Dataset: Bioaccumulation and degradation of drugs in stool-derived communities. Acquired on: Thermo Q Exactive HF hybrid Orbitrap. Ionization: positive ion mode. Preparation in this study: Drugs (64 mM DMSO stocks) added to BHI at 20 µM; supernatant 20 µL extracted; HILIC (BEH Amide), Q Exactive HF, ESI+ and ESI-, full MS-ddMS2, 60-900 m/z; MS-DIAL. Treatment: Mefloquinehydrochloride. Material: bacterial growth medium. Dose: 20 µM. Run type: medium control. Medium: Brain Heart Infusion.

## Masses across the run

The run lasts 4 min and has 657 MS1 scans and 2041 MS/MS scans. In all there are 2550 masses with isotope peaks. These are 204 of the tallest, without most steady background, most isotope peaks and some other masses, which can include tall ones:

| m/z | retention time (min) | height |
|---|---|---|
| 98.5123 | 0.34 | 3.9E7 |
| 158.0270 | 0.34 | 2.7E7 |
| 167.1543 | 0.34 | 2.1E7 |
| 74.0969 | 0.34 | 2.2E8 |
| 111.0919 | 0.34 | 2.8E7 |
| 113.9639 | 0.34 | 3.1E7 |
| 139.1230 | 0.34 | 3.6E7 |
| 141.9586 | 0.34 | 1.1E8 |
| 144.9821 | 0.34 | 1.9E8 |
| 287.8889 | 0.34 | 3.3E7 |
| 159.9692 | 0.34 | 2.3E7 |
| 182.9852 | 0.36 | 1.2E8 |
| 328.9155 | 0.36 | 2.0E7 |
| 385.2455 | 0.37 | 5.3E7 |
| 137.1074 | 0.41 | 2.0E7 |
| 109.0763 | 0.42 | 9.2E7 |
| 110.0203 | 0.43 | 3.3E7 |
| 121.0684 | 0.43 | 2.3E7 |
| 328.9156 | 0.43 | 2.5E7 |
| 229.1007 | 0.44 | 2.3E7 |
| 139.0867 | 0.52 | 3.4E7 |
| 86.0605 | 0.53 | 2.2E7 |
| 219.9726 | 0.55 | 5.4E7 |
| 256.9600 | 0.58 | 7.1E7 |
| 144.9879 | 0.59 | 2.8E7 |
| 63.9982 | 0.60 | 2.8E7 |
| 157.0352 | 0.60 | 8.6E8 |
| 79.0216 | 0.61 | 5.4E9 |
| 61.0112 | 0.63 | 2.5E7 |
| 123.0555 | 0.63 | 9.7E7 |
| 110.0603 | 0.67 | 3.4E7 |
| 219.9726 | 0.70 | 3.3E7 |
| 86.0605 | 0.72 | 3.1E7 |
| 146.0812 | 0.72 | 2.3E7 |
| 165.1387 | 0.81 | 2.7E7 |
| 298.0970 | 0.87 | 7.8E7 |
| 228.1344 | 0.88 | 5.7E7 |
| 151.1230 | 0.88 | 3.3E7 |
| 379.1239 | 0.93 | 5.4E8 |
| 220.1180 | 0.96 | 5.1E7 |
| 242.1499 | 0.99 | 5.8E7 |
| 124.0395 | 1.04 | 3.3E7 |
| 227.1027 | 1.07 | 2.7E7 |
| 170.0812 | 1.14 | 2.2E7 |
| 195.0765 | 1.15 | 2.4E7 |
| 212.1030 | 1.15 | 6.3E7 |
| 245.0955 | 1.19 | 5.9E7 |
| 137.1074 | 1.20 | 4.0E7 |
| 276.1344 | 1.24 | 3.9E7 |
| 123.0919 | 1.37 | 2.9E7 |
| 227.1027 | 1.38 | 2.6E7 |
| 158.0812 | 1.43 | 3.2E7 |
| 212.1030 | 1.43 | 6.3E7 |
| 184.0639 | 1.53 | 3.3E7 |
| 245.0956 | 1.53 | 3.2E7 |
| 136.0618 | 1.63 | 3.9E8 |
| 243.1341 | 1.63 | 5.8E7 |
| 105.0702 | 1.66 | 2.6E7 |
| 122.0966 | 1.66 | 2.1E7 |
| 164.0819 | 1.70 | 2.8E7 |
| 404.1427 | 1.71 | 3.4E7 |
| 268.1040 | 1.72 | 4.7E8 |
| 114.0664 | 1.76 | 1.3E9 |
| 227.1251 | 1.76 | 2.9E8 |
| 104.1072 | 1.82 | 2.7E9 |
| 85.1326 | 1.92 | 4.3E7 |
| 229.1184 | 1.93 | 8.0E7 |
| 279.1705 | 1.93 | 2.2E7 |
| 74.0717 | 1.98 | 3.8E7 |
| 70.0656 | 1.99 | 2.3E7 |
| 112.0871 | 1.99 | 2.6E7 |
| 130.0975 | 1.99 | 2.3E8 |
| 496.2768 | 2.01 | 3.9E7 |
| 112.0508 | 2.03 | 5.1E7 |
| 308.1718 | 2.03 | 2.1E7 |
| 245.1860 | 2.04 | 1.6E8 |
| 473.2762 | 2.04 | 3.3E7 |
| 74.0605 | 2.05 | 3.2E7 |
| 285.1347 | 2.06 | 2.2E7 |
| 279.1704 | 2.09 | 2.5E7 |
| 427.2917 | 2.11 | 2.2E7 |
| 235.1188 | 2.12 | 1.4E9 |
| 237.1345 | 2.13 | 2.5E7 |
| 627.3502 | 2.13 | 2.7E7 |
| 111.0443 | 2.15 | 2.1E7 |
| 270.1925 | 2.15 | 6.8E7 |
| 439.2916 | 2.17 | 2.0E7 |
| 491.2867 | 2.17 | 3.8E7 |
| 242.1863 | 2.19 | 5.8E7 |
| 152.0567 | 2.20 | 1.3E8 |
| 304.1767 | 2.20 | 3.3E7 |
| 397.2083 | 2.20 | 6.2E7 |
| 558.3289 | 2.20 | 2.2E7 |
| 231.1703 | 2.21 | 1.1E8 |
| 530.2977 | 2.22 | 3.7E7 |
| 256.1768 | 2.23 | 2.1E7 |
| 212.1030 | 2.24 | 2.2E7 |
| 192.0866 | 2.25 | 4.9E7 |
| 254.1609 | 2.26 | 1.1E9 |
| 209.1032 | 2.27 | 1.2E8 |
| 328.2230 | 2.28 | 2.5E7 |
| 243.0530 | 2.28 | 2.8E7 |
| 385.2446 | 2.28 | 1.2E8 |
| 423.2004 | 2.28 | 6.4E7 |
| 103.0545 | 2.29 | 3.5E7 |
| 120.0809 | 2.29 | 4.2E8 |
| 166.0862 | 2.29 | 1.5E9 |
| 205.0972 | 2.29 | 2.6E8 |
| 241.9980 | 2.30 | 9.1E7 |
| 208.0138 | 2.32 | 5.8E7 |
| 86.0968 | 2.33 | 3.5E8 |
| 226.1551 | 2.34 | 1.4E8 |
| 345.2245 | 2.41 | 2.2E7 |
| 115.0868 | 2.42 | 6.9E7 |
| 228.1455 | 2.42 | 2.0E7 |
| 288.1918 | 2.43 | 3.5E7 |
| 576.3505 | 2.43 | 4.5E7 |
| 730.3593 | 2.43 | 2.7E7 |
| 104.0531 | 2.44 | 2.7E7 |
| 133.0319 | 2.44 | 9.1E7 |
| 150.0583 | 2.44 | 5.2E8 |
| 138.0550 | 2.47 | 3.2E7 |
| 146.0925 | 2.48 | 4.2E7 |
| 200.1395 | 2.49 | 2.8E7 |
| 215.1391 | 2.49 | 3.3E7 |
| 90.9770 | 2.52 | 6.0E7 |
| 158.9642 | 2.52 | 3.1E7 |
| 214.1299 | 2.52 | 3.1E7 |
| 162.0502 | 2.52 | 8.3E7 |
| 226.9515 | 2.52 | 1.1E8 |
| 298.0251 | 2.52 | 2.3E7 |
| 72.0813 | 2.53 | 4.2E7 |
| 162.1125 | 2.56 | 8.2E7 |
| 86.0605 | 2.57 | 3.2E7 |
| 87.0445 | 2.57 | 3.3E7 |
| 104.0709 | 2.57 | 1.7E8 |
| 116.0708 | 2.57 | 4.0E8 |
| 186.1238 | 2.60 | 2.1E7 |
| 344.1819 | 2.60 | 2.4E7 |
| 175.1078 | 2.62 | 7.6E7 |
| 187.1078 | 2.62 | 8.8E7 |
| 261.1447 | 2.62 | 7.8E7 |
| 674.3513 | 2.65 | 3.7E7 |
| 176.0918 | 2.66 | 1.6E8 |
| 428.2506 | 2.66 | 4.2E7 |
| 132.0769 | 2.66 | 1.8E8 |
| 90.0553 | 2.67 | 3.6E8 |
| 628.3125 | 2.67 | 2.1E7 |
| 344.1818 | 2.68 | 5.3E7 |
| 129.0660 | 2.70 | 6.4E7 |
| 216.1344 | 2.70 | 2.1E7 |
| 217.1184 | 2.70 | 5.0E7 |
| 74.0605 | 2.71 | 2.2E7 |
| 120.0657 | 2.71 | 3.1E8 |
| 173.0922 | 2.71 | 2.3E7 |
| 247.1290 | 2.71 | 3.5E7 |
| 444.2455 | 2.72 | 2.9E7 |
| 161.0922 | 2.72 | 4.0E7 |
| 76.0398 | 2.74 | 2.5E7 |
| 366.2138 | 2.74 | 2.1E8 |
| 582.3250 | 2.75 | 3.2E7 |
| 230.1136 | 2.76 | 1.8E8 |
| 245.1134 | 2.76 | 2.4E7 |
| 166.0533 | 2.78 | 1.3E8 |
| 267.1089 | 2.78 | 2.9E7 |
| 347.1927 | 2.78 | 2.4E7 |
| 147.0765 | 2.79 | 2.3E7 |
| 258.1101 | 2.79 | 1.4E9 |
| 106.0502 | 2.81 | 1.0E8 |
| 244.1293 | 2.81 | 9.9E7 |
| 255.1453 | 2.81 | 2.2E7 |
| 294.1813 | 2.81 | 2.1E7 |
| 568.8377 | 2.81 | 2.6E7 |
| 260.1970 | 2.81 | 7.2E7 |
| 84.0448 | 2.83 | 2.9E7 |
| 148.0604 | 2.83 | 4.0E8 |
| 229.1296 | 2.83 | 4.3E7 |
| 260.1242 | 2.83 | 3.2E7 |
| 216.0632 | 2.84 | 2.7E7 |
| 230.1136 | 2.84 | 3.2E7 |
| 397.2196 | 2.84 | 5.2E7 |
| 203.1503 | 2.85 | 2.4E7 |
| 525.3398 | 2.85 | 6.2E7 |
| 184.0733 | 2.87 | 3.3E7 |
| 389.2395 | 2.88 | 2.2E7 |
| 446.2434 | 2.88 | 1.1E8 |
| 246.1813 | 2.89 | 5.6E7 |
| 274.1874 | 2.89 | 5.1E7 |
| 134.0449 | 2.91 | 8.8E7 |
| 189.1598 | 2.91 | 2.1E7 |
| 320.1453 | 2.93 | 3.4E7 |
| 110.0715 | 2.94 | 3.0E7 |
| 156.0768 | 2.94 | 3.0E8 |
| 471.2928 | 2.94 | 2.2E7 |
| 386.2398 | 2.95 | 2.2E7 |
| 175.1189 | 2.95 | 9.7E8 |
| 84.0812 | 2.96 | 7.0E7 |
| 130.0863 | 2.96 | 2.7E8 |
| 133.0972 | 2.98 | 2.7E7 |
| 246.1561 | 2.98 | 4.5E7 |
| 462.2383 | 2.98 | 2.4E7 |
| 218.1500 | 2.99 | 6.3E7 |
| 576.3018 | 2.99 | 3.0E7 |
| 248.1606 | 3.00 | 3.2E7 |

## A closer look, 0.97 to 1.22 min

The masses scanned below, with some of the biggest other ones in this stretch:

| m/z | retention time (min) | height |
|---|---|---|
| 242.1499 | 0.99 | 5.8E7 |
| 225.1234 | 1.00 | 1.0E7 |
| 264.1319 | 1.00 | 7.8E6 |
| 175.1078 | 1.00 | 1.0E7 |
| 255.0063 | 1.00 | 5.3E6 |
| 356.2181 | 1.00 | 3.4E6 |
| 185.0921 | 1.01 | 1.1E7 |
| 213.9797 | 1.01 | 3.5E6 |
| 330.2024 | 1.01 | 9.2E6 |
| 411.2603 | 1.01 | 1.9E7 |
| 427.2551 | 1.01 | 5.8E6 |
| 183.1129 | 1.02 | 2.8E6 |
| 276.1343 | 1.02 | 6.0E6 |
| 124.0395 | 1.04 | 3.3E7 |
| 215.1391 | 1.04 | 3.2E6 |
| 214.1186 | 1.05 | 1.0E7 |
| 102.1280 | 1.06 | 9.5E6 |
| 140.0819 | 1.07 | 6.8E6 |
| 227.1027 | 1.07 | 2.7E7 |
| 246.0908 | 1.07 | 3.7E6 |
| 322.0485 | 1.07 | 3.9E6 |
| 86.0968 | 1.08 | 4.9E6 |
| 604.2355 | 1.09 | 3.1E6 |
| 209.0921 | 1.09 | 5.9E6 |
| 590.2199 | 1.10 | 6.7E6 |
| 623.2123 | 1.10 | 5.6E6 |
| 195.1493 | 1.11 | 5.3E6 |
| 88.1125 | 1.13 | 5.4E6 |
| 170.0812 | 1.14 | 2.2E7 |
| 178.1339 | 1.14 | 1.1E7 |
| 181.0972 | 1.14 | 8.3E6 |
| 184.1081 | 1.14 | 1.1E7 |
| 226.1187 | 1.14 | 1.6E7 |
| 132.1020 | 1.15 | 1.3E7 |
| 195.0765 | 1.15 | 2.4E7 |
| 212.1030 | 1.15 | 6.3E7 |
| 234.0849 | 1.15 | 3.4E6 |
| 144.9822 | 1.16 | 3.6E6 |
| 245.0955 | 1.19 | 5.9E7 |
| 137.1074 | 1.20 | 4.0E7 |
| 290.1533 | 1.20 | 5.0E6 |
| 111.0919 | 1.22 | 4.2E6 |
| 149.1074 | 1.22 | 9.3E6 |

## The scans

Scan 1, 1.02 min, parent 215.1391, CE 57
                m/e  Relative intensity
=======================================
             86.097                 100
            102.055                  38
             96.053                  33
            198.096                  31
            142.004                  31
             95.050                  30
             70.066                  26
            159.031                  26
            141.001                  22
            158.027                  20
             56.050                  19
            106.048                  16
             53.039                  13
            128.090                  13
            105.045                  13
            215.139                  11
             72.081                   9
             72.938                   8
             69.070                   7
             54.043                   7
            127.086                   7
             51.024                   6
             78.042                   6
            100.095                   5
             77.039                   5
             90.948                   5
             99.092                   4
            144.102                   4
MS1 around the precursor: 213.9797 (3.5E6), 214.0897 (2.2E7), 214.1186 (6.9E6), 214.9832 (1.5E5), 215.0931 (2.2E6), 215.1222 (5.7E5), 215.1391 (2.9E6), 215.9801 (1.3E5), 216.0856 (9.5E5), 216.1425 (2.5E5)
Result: Likely formula C10H18N2O3 ([M+H]+, ion C10H19N2O3+). The spectrum may be mixed.
Fragment ions:
  51.024 C4H3+
  53.039 C4H5+
  56.050 C3H6N+
  69.070 C5H9+
  70.066 C4H8N+
  72.081 C4H10N+
  77.039 C6H5+
  86.097 C5H12N+
  95.050 C6H7O+
  99.092 C5H11N2+
  102.055 C4H8NO2+
  105.045 C6H5N2+
  127.086 C6H11N2O+ (loss of C4H8O2)
  144.102 C7H14NO2+ (loss of C3H5NO)
  215.139 precursor

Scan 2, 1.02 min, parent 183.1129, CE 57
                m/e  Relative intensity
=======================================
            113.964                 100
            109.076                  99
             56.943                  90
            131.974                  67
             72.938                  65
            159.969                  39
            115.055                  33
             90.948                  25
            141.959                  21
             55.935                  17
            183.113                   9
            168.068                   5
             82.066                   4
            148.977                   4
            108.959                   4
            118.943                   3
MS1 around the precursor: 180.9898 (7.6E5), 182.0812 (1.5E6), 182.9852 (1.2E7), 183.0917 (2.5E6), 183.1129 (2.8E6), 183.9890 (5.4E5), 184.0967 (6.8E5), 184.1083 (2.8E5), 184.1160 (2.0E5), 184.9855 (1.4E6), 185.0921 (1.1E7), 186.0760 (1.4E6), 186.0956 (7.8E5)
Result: Reads as inorganic or metal-containing ion. The spectrum may be mixed.

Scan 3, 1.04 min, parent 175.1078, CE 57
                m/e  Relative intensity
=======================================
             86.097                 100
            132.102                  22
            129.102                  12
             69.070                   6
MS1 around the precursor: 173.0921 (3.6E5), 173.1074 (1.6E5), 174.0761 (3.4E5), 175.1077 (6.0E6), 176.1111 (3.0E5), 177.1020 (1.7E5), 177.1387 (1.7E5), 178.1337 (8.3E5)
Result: [M+H]+ of C7H14N2O3; a weak lead is 2-(carbamoylamino)-3-methylpentanoic acid, CCC(C)C(NC(N)=O)C(=O)O or something close to it. Likely class: Carboxylic acids and derivatives.
Fragment ions:
  69.070 C5H9+
  86.097 C5H12N+ (loss of C2H3NO3)
  129.102 C6H13N2O+ (loss of CH2O2)
  132.102 C6H14NO2+ (loss of HNCO)
Structure candidates for C7H14N2O3 [M+H]+, most likely first:
  0.40 2-(carbamoylamino)-3-methylpentanoic acid, CCC(C)C(NC(N)=O)C(=O)O
  0.04 CC(C)CC(NC(N)=O)C(=O)O
  0.56 something else

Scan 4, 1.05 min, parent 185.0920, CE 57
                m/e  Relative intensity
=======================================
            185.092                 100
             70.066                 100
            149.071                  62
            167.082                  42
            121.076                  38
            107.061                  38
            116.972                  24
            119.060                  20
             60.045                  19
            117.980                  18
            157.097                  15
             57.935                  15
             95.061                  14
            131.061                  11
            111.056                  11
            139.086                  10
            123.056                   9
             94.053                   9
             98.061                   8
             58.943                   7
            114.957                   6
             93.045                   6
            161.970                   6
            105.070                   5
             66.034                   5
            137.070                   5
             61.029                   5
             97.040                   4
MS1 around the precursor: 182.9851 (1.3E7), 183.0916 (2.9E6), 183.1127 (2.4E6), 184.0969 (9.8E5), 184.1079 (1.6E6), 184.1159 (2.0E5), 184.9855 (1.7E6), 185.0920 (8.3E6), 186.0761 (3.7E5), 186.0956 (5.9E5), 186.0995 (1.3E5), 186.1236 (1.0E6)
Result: [M+H]+ of C8H12N2O3; a weak lead is O=C1NC(CO)C(=O)N2CCCC12 or something close to it.
Fragment ions:
  60.045 C2H6NO+
  61.029 C2H5O2+
  66.034 C4H4N+
  70.066 C4H8N+
  93.045 C5H5N2+ (loss of C3H8O3)
  95.061 C5H7N2+ (loss of C3H6O3)
  97.040 C4H5N2O+ (loss of C4H8O2)
  98.061 C5H8NO+ (loss of C3H5NO2)
  107.061 C6H7N2+ (loss of C2H6O3)
  111.056 C5H7N2O+ (loss of C3H6O2)
  119.060 C7H7N2+
  121.076 C7H9N2+ (loss of CH2O2 + H2O)
  123.056 C6H7N2O+ (loss of C2H6O2)
  131.061 C8H7N2+ (loss of 3 H2O)
  137.070 C7H9N2O+ (loss of CH4O2)
  139.086 C7H11N2O+ (loss of CH2O2)
  149.071 C8H9N2O+ (loss of 2 H2O)
  157.097 C7H13N2O2+ (loss of CO)
  167.082 C8H11N2O2+ (loss of H2O)
  185.092 precursor

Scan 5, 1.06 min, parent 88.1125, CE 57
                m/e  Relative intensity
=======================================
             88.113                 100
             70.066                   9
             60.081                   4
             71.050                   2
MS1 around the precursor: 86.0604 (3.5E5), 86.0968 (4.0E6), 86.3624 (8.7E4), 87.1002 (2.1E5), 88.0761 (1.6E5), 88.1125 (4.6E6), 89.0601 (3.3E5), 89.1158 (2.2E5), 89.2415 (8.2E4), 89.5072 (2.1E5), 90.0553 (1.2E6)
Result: Composition C5H14N+; not identified further. This scan alone may not settle the call.

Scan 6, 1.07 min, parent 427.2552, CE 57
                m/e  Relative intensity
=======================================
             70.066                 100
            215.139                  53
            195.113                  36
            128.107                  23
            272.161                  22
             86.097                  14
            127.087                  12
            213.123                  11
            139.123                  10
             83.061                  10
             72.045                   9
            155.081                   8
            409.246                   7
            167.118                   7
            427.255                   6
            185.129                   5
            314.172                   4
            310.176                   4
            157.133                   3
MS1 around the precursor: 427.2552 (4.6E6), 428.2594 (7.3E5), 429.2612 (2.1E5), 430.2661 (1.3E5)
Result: Likely formula C20H34N4O6 ([M+H]+, ion C20H35N4O6+). Likely class: Polypeptides.
Fragment ions:
  70.066 C4H8N+
  72.045 C3H6NO+
  83.061 C4H7N2+
  86.097 C5H12N+
  127.087 C6H11N2O+
  128.107 C7H14NO+
  139.123 C8H15N2+
  155.081 C7H11N2O2+
  167.118 C9H15N2O+
  185.129 C9H17N2O2+
  195.113 C10H15N2O2+
  213.123 C10H17N2O3+
  215.139 C10H19N2O3+
  272.161 C12H22N3O4+
  314.172 C14H24N3O5+
  409.246 C20H33N4O5+ (loss of H2O)
  427.255 precursor
Structure candidates for C20H34N4O6 [M+H]+, most likely first:
  0.12 CC(=O)NC(CC(C)C)C(=O)NCC(=O)N1CCCC1C(=O)NC(C(=O)O)C(C)C (in silico)
  0.88 something else

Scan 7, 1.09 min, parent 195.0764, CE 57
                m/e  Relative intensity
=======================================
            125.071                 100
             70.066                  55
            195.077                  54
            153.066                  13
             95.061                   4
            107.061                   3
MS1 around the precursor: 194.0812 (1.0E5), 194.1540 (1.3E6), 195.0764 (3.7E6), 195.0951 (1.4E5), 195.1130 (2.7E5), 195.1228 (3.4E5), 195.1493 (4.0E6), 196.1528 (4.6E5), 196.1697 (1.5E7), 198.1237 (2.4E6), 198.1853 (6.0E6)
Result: [M+H-H2O]+ of C9H12N2O4; a weak lead is O=C(O)CC1NC(=O)C2CCCN2C1=O or something close to it. The spectrum may be mixed.
Fragment ions:
  70.066 C4H8N+
  125.071 C6H9N2O+ (loss of C3H2O2)
  153.066 C7H9N2O2+ (loss of C2H2O)
  195.077 precursor

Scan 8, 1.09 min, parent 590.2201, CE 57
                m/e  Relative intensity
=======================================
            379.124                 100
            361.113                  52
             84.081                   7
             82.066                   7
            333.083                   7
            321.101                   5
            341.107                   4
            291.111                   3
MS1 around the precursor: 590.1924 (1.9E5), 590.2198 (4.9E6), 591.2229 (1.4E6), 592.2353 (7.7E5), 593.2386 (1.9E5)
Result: By mass alone: 84.081 C5H10N+, 82.066 C5H8N+. Candidate ion formulas, none certain: C27H37NNaO12+, score 0.30; C24H36N3O14+, score 0.13.

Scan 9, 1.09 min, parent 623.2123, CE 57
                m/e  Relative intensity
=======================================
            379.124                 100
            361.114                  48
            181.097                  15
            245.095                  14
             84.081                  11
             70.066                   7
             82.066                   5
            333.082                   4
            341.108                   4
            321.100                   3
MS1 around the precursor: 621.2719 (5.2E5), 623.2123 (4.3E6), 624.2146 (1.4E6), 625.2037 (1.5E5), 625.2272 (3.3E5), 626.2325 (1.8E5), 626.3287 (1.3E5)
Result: By mass alone: 84.081 C5H10N+, 70.066 C4H8N+.

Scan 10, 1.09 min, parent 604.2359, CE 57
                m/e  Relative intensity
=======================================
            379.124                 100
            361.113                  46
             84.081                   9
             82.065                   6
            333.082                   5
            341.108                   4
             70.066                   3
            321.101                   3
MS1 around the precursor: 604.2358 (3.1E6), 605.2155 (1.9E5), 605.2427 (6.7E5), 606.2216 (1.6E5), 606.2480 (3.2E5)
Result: By mass alone: 84.081 C5H10N+, 82.065 C5H8N+.

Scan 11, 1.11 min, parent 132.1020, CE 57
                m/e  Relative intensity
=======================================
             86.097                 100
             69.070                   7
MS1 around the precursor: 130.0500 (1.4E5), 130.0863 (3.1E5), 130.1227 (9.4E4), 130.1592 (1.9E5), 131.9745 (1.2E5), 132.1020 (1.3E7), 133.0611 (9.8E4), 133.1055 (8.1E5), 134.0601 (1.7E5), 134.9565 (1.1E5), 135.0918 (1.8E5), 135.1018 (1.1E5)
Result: [M+H]+ of C6H13NO2; a weak lead is Leucine, CC(C)CC(N)C(=O)O or something close to it. Likely class: Carboxylic acids and derivatives.
Fragment ions:
  69.070 C5H9+ (loss of CH5NO2)
  86.097 C5H12N+ (loss of CH2O2)
Structure candidates for C6H13NO2 [M+H]+, most likely first:
  0.27 Leucine, CC(C)CC(N)C(=O)O
  0.09 Isoleucine, CCC(C)C(N)C(=O)O
  0.64 something else

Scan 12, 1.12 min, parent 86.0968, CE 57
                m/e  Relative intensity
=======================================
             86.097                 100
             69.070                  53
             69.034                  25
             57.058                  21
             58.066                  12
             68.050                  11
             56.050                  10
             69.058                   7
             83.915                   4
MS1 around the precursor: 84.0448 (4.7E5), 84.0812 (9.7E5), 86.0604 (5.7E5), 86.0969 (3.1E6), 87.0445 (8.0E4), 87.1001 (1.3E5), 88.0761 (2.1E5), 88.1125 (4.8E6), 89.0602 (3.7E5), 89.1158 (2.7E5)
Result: Likely formula C5H11N ([M+H]+, ion C5H12N+).
Fragment ions:
  56.050 C3H6N+ (loss of C2H6)
  58.066 C3H8N+ (loss of C2H4)
  69.070 C5H9+ (loss of NH3)
  86.097 precursor
Structure candidates for C5H11N [M+H]+, most likely first:
  0.15 pentan-2-imine, CCCC(C)=N
  0.10 Piperidine, C1CCNCC1
  0.75 something else

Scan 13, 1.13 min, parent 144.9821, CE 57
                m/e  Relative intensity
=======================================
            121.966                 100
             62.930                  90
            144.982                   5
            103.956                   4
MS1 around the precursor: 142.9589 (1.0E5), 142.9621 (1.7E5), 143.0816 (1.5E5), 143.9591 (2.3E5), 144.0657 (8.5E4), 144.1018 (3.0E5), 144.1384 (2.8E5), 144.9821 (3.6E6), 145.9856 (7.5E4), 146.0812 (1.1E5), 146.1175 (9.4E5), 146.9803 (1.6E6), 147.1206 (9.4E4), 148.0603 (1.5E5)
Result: Reads as inorganic or metal-containing ion.

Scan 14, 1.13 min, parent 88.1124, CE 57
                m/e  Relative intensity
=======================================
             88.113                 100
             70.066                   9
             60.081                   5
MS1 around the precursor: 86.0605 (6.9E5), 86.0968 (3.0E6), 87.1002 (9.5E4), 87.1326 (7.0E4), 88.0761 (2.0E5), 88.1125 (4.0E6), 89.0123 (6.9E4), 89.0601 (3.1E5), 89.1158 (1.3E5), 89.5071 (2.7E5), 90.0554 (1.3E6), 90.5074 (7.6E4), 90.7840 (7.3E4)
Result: Composition C5H14N+; not identified further. This scan alone may not settle the call.

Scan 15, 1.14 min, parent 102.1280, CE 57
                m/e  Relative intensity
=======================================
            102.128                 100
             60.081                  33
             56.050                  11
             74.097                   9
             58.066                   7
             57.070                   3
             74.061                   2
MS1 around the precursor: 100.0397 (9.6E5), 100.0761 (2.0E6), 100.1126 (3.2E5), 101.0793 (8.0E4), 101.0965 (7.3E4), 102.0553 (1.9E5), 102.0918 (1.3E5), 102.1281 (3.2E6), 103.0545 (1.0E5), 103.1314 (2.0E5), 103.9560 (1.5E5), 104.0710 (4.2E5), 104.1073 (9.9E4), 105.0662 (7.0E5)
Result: Composition C6H16N+; not identified further. Likely class: Organonitrogen compounds. This scan alone may not settle the call.
Fragment ions:
  57.070 C4H9+ (loss of C2H7N)
  58.066 C3H8N+ (loss of C3H8)
  60.081 C3H10N+ (loss of C3H6)
  74.097 C4H12N+ (loss of C2H4)
  102.128 precursor

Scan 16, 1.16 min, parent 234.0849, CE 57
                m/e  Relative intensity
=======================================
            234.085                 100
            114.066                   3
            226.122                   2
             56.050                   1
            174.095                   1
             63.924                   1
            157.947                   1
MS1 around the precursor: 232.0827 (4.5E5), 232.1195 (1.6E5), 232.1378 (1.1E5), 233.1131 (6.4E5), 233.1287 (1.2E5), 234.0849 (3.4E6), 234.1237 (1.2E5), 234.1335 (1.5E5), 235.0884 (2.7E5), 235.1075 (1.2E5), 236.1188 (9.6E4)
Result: Tentative composition C9H13N3NaO3+. Another ion of the same compound would help confirm this.

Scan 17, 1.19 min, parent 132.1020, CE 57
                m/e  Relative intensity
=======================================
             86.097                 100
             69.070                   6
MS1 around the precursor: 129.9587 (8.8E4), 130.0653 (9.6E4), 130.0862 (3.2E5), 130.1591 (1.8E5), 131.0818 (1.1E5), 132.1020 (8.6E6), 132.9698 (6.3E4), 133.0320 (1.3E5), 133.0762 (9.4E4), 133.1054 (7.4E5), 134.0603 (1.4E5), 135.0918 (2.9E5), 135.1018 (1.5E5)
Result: Likely formula C6H13NO2 ([M+H]+, ion C6H14NO2+). Likely class: Carboxylic acids and derivatives.
Fragment ions:
  69.070 C5H9+ (loss of CH5NO2)
  86.097 C5H12N+ (loss of CH2O2)

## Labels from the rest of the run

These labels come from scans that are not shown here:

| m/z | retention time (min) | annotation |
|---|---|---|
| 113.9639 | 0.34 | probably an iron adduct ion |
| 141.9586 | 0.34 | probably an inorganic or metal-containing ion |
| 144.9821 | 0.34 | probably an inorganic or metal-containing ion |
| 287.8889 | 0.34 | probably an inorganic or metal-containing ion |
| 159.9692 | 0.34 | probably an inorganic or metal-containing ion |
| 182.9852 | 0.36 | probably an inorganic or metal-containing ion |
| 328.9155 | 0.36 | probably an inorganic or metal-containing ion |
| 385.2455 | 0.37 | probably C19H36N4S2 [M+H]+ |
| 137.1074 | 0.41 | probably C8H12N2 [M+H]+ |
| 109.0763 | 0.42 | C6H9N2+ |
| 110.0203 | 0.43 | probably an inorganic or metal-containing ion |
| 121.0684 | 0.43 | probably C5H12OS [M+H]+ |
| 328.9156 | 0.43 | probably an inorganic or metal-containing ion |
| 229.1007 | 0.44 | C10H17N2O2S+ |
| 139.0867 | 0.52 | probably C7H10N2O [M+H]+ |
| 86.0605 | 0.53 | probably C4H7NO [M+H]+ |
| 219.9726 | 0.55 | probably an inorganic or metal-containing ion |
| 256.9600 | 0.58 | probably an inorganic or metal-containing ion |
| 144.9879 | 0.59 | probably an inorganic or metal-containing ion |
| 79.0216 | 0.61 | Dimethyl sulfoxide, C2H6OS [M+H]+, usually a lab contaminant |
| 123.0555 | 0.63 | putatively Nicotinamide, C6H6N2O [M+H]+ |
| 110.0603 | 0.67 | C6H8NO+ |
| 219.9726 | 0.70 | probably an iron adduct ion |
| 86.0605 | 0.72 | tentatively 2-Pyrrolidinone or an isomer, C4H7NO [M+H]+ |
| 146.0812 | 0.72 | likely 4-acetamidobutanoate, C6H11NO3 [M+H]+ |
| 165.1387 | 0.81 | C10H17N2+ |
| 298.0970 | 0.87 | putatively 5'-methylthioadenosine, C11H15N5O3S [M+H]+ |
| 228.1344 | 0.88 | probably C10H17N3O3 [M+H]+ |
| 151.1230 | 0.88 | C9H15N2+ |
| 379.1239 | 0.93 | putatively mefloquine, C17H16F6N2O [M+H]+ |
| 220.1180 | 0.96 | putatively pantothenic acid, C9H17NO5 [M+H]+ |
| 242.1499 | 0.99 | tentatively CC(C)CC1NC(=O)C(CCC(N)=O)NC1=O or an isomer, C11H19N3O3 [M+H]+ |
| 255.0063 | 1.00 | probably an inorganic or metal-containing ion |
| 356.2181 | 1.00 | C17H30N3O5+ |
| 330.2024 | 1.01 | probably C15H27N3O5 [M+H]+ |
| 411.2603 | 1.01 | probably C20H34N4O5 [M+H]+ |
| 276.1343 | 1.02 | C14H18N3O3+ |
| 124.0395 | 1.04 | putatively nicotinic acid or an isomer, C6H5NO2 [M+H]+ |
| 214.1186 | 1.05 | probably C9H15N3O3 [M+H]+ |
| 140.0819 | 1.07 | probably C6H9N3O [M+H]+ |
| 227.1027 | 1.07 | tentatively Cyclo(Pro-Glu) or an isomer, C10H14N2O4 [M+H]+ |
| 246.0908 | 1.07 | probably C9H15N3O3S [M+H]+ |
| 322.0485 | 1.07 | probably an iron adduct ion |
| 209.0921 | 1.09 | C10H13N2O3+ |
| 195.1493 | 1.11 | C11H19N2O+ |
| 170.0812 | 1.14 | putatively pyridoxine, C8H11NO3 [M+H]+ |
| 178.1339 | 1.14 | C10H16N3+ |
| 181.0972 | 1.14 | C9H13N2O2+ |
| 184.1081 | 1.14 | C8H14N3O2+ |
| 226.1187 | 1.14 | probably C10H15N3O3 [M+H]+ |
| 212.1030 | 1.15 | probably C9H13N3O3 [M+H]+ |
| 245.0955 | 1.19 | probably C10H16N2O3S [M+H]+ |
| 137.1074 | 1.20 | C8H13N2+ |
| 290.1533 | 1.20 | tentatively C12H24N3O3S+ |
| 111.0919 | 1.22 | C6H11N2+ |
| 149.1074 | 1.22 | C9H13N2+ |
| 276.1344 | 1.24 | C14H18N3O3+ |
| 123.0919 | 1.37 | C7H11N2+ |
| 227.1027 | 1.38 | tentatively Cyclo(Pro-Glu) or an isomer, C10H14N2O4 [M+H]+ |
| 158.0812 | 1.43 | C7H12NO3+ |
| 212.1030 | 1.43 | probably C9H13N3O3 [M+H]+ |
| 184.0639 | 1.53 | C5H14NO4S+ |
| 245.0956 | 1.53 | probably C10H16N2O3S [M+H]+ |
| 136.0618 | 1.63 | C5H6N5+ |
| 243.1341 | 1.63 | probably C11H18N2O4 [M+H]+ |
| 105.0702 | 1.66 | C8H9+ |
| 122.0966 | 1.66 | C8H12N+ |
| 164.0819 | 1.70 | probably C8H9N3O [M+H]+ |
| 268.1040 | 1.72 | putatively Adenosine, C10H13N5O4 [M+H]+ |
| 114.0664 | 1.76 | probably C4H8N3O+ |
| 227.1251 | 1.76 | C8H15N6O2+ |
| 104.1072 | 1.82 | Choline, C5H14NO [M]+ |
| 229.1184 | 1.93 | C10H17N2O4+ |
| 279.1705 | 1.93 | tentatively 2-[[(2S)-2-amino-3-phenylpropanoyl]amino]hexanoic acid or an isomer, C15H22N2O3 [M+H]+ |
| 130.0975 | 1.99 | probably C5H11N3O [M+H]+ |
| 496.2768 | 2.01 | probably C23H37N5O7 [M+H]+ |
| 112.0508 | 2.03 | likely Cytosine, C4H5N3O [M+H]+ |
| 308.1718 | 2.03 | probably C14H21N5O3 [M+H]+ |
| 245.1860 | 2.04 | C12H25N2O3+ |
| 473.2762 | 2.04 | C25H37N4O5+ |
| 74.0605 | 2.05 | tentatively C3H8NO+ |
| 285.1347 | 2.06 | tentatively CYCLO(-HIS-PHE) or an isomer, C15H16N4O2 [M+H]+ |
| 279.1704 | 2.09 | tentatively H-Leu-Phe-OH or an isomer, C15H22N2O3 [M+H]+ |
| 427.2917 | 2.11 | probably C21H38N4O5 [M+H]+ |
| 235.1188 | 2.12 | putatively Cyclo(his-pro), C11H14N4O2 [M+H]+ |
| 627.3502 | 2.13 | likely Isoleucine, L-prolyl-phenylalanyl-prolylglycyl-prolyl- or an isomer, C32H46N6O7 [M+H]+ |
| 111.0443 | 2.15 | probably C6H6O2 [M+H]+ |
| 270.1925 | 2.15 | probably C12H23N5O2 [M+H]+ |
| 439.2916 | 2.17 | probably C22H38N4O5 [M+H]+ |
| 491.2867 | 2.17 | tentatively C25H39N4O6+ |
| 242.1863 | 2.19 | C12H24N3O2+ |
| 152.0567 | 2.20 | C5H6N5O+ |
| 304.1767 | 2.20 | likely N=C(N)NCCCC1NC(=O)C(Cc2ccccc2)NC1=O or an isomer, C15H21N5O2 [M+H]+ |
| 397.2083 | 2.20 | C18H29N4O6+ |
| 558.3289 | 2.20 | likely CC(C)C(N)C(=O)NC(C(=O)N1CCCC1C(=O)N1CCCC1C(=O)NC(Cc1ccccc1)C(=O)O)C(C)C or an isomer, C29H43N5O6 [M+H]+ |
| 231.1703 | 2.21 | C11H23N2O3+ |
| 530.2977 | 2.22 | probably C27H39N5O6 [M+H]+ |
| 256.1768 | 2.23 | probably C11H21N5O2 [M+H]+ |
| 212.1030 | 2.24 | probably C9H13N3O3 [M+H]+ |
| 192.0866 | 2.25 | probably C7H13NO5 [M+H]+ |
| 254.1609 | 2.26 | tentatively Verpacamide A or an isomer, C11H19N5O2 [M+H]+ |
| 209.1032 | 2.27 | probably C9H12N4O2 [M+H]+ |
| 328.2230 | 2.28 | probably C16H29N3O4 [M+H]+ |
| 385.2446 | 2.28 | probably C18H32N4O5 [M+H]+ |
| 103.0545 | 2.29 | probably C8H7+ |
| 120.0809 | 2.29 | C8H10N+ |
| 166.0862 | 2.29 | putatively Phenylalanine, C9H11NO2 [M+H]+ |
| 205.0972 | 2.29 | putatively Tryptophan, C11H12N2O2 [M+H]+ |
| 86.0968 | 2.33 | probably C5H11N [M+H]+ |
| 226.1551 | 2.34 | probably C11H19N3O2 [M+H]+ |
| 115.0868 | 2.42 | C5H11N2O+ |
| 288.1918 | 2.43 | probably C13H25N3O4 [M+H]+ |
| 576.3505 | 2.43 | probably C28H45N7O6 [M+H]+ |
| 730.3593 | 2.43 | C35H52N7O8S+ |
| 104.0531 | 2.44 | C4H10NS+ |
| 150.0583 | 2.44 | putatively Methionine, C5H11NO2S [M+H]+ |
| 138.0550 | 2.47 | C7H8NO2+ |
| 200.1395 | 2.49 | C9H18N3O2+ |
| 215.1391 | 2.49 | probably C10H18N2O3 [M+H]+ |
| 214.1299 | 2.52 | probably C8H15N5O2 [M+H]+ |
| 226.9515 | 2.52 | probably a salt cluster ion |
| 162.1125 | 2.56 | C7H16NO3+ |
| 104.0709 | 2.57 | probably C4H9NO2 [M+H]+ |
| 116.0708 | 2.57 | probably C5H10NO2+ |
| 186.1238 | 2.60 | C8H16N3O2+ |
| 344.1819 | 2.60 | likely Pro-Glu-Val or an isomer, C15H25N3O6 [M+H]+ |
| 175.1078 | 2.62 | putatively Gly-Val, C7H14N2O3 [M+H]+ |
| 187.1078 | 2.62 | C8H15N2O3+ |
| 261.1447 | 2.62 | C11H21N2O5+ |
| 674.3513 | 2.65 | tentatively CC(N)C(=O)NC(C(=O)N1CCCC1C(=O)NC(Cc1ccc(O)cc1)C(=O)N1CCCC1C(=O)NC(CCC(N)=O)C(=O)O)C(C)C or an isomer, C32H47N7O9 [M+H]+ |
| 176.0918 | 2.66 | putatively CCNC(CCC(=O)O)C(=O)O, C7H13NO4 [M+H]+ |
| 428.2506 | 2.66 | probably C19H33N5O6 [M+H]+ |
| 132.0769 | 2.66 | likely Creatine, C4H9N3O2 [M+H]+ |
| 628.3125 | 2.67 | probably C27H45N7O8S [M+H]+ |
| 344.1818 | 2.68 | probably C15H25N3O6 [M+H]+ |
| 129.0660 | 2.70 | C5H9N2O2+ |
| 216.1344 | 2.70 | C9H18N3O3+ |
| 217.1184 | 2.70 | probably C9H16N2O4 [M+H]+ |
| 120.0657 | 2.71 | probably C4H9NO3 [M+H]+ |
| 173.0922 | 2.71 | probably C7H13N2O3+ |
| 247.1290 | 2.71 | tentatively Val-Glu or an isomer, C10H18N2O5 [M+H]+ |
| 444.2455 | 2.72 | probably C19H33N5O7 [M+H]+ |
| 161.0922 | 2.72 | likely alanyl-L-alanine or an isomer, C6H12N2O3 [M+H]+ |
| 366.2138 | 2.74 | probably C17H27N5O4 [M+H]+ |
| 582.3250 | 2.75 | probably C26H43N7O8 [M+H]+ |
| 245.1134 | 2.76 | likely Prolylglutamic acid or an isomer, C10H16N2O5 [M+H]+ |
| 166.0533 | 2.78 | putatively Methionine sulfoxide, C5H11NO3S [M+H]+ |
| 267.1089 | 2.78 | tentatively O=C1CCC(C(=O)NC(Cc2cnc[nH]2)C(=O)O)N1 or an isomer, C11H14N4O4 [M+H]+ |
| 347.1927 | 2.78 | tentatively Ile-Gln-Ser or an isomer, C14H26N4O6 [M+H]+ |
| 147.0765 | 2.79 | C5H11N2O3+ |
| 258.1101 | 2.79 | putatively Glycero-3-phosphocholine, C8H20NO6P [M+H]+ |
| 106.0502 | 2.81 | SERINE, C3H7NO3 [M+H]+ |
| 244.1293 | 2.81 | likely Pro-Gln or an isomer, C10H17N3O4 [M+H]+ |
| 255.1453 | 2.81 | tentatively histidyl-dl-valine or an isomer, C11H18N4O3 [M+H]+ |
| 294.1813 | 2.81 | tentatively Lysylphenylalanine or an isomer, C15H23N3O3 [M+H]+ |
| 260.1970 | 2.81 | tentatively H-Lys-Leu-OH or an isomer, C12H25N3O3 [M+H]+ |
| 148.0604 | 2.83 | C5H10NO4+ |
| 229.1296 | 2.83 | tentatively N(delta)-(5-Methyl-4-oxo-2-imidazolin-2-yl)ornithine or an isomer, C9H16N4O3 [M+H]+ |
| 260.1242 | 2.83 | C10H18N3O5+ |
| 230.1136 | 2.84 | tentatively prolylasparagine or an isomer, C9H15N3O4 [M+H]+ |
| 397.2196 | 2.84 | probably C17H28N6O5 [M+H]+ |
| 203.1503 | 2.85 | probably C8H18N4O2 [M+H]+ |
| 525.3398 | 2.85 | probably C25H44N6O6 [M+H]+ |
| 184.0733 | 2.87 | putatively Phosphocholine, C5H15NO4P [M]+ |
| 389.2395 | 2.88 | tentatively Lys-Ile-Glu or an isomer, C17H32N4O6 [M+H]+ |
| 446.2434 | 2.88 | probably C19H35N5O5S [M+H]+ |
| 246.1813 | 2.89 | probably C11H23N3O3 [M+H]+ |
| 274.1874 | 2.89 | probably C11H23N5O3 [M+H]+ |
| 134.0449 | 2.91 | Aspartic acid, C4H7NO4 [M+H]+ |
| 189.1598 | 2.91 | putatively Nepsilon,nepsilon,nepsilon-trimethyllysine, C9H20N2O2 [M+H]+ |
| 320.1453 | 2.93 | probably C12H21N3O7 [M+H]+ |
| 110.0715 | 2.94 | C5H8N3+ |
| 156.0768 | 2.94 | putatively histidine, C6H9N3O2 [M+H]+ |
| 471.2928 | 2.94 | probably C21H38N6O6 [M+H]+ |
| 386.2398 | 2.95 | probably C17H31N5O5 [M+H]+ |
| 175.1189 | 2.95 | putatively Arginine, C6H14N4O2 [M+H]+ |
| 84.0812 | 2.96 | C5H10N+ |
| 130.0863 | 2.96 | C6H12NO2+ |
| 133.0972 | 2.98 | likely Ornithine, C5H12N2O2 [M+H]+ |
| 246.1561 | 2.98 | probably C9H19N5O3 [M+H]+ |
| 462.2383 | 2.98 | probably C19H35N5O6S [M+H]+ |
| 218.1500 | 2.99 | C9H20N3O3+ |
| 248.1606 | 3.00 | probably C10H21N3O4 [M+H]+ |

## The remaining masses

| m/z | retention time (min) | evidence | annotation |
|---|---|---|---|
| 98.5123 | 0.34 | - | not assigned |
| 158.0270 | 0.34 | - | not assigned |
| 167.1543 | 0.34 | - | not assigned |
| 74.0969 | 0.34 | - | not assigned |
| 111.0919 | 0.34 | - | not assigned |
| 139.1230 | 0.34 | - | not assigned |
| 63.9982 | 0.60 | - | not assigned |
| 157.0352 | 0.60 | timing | probably [2M+H]+ of the molecule that gives 79.0216 (Dimethyl sulfoxide), usually a lab contaminant |
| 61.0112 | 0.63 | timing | probably [M+H-H2O]+ of the molecule that gives 79.0216 (Dimethyl sulfoxide), usually a lab contaminant |
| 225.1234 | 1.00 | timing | probably [M+H-NH3]+ of the molecule that gives 242.1499 (tentatively CC(C)CC1NC(=O)C(CCC(N)=O)NC1=O or an isomer) |
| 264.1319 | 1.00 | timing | probably [M+Na]+ of the molecule that gives 242.1499 (tentatively CC(C)CC1NC(=O)C(CCC(N)=O)NC1=O or an isomer) |
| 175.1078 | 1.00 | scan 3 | tentatively 2-(carbamoylamino)-3-methylpentanoic acid or an isomer, C7H14N2O3 [M+H]+ |
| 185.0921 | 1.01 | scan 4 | tentatively O=C1NC(CO)C(=O)N2CCCC12 or an isomer, C8H12N2O3 [M+H]+ |
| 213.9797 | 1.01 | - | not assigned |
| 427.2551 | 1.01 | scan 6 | probably C20H34N4O6 [M+H]+ |
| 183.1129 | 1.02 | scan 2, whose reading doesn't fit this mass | not assigned |
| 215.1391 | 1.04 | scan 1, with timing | C10H19N2O3+, probably an in-source fragment of the molecule that gives 427.2551 (C20H34N4O6) |
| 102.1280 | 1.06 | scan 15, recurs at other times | probably C6H16N+ (perhaps background, or a peak's tail) |
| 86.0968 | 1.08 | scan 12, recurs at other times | probably C5H11N [M+H]+ (perhaps background, or a peak's tail) |
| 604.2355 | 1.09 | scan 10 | not assigned |
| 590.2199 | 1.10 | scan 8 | not assigned |
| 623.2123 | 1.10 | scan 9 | not assigned |
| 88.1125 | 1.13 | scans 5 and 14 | probably C5H14N+ |
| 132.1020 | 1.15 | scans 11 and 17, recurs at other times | tentatively Leucine or an isomer, C6H13NO2 [M+H]+ (perhaps background, or a peak's tail) |
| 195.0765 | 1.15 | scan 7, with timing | tentatively O=C(O)CC1NC(=O)C2CCCN2C1=O or an isomer, C9H12N2O4 [M+H-H2O]+ (the spectrum may be mixed), though it may just be [M+H-NH3]+ of the molecule that gives 212.1030 (C9H13N3O3) |
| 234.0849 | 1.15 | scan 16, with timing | probably [M+Na]+ of the molecule that gives 212.1030 (C9H13N3O3) |
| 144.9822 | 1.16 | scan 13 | probably an inorganic or metal-containing ion |
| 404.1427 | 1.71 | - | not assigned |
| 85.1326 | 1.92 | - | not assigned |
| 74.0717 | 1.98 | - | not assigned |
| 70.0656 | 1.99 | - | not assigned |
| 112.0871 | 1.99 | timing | probably [M+H-H2O]+ of the molecule that gives 130.0975 (C5H11N3O) |
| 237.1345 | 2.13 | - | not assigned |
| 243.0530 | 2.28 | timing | probably [M+K]+ of the molecule that gives 205.0972 (putatively Tryptophan) |
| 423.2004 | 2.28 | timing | probably [M+K]+ of the molecule that gives 385.2446 (C18H32N4O5) |
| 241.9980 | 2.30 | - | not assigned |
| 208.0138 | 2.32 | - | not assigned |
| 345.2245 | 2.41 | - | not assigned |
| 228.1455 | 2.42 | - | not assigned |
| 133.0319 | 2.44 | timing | probably [M+H-NH3]+ of the molecule that gives 150.0583 (putatively Methionine) |
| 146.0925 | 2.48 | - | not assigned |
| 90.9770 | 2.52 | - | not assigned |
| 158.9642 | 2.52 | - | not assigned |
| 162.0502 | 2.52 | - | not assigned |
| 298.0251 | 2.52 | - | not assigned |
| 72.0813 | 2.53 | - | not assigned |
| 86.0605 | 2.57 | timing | probably [M+H-H2O]+ of the molecule that gives 104.0709 (C4H9NO2) |
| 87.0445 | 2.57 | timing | probably [M+H-NH3]+ of the molecule that gives 104.0709 (C4H9NO2) |
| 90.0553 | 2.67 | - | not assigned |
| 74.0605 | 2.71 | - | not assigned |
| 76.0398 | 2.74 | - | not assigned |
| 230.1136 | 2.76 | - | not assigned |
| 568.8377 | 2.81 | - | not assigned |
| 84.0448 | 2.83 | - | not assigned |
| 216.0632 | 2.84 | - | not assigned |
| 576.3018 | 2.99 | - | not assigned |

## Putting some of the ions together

- At 0.61 min, 3 masses probably come from one molecule, Dimethyl sulfoxide (C2H6OS), usually a lab contaminant: 79.0216 [M+H]+, 61.0112 [M+H-H2O]+ and 157.0352 [2M+H]+.
- At 0.99 min, 3 masses probably come from one molecule, tentatively CC(C)CC1NC(=O)C(CCC(N)=O)NC1=O or an isomer (C11H19N3O3): 242.1499 [M+H]+, 264.1319 [M+Na]+ and 225.1234 [M+H-NH3]+.
- At 1.01 min, 2 masses probably come from one molecule, C20H34N4O6: 427.2551 [M+H]+ and 215.1391 fragment.
- At 1.15 min, 2 masses probably come from one molecule, C9H13N3O3: 212.1030 [M+H]+ and 234.0849 [M+Na]+.
- At 1.99 min, 2 masses probably come from one molecule, C5H11N3O: 130.0975 [M+H]+ and 112.0871 [M+H-H2O]+.
- At 2.28 min, 2 masses probably come from one molecule, C18H32N4O5: 385.2446 [M+H]+ and 423.2004 [M+K]+.
- At 2.29 min, 2 masses probably come from one molecule, putatively Tryptophan (C11H12N2O2): 205.0972 [M+H]+ and 243.0530 [M+K]+.
- At 2.44 min, 2 masses probably come from one molecule, putatively Methionine (C5H11NO2S): 150.0583 [M+H]+ and 133.0319 [M+H-NH3]+.
- At 2.57 min, 3 masses probably come from one molecule, C4H9NO2: 104.0709 [M+H]+, 86.0605 [M+H-H2O]+ and 87.0445 [M+H-NH3]+.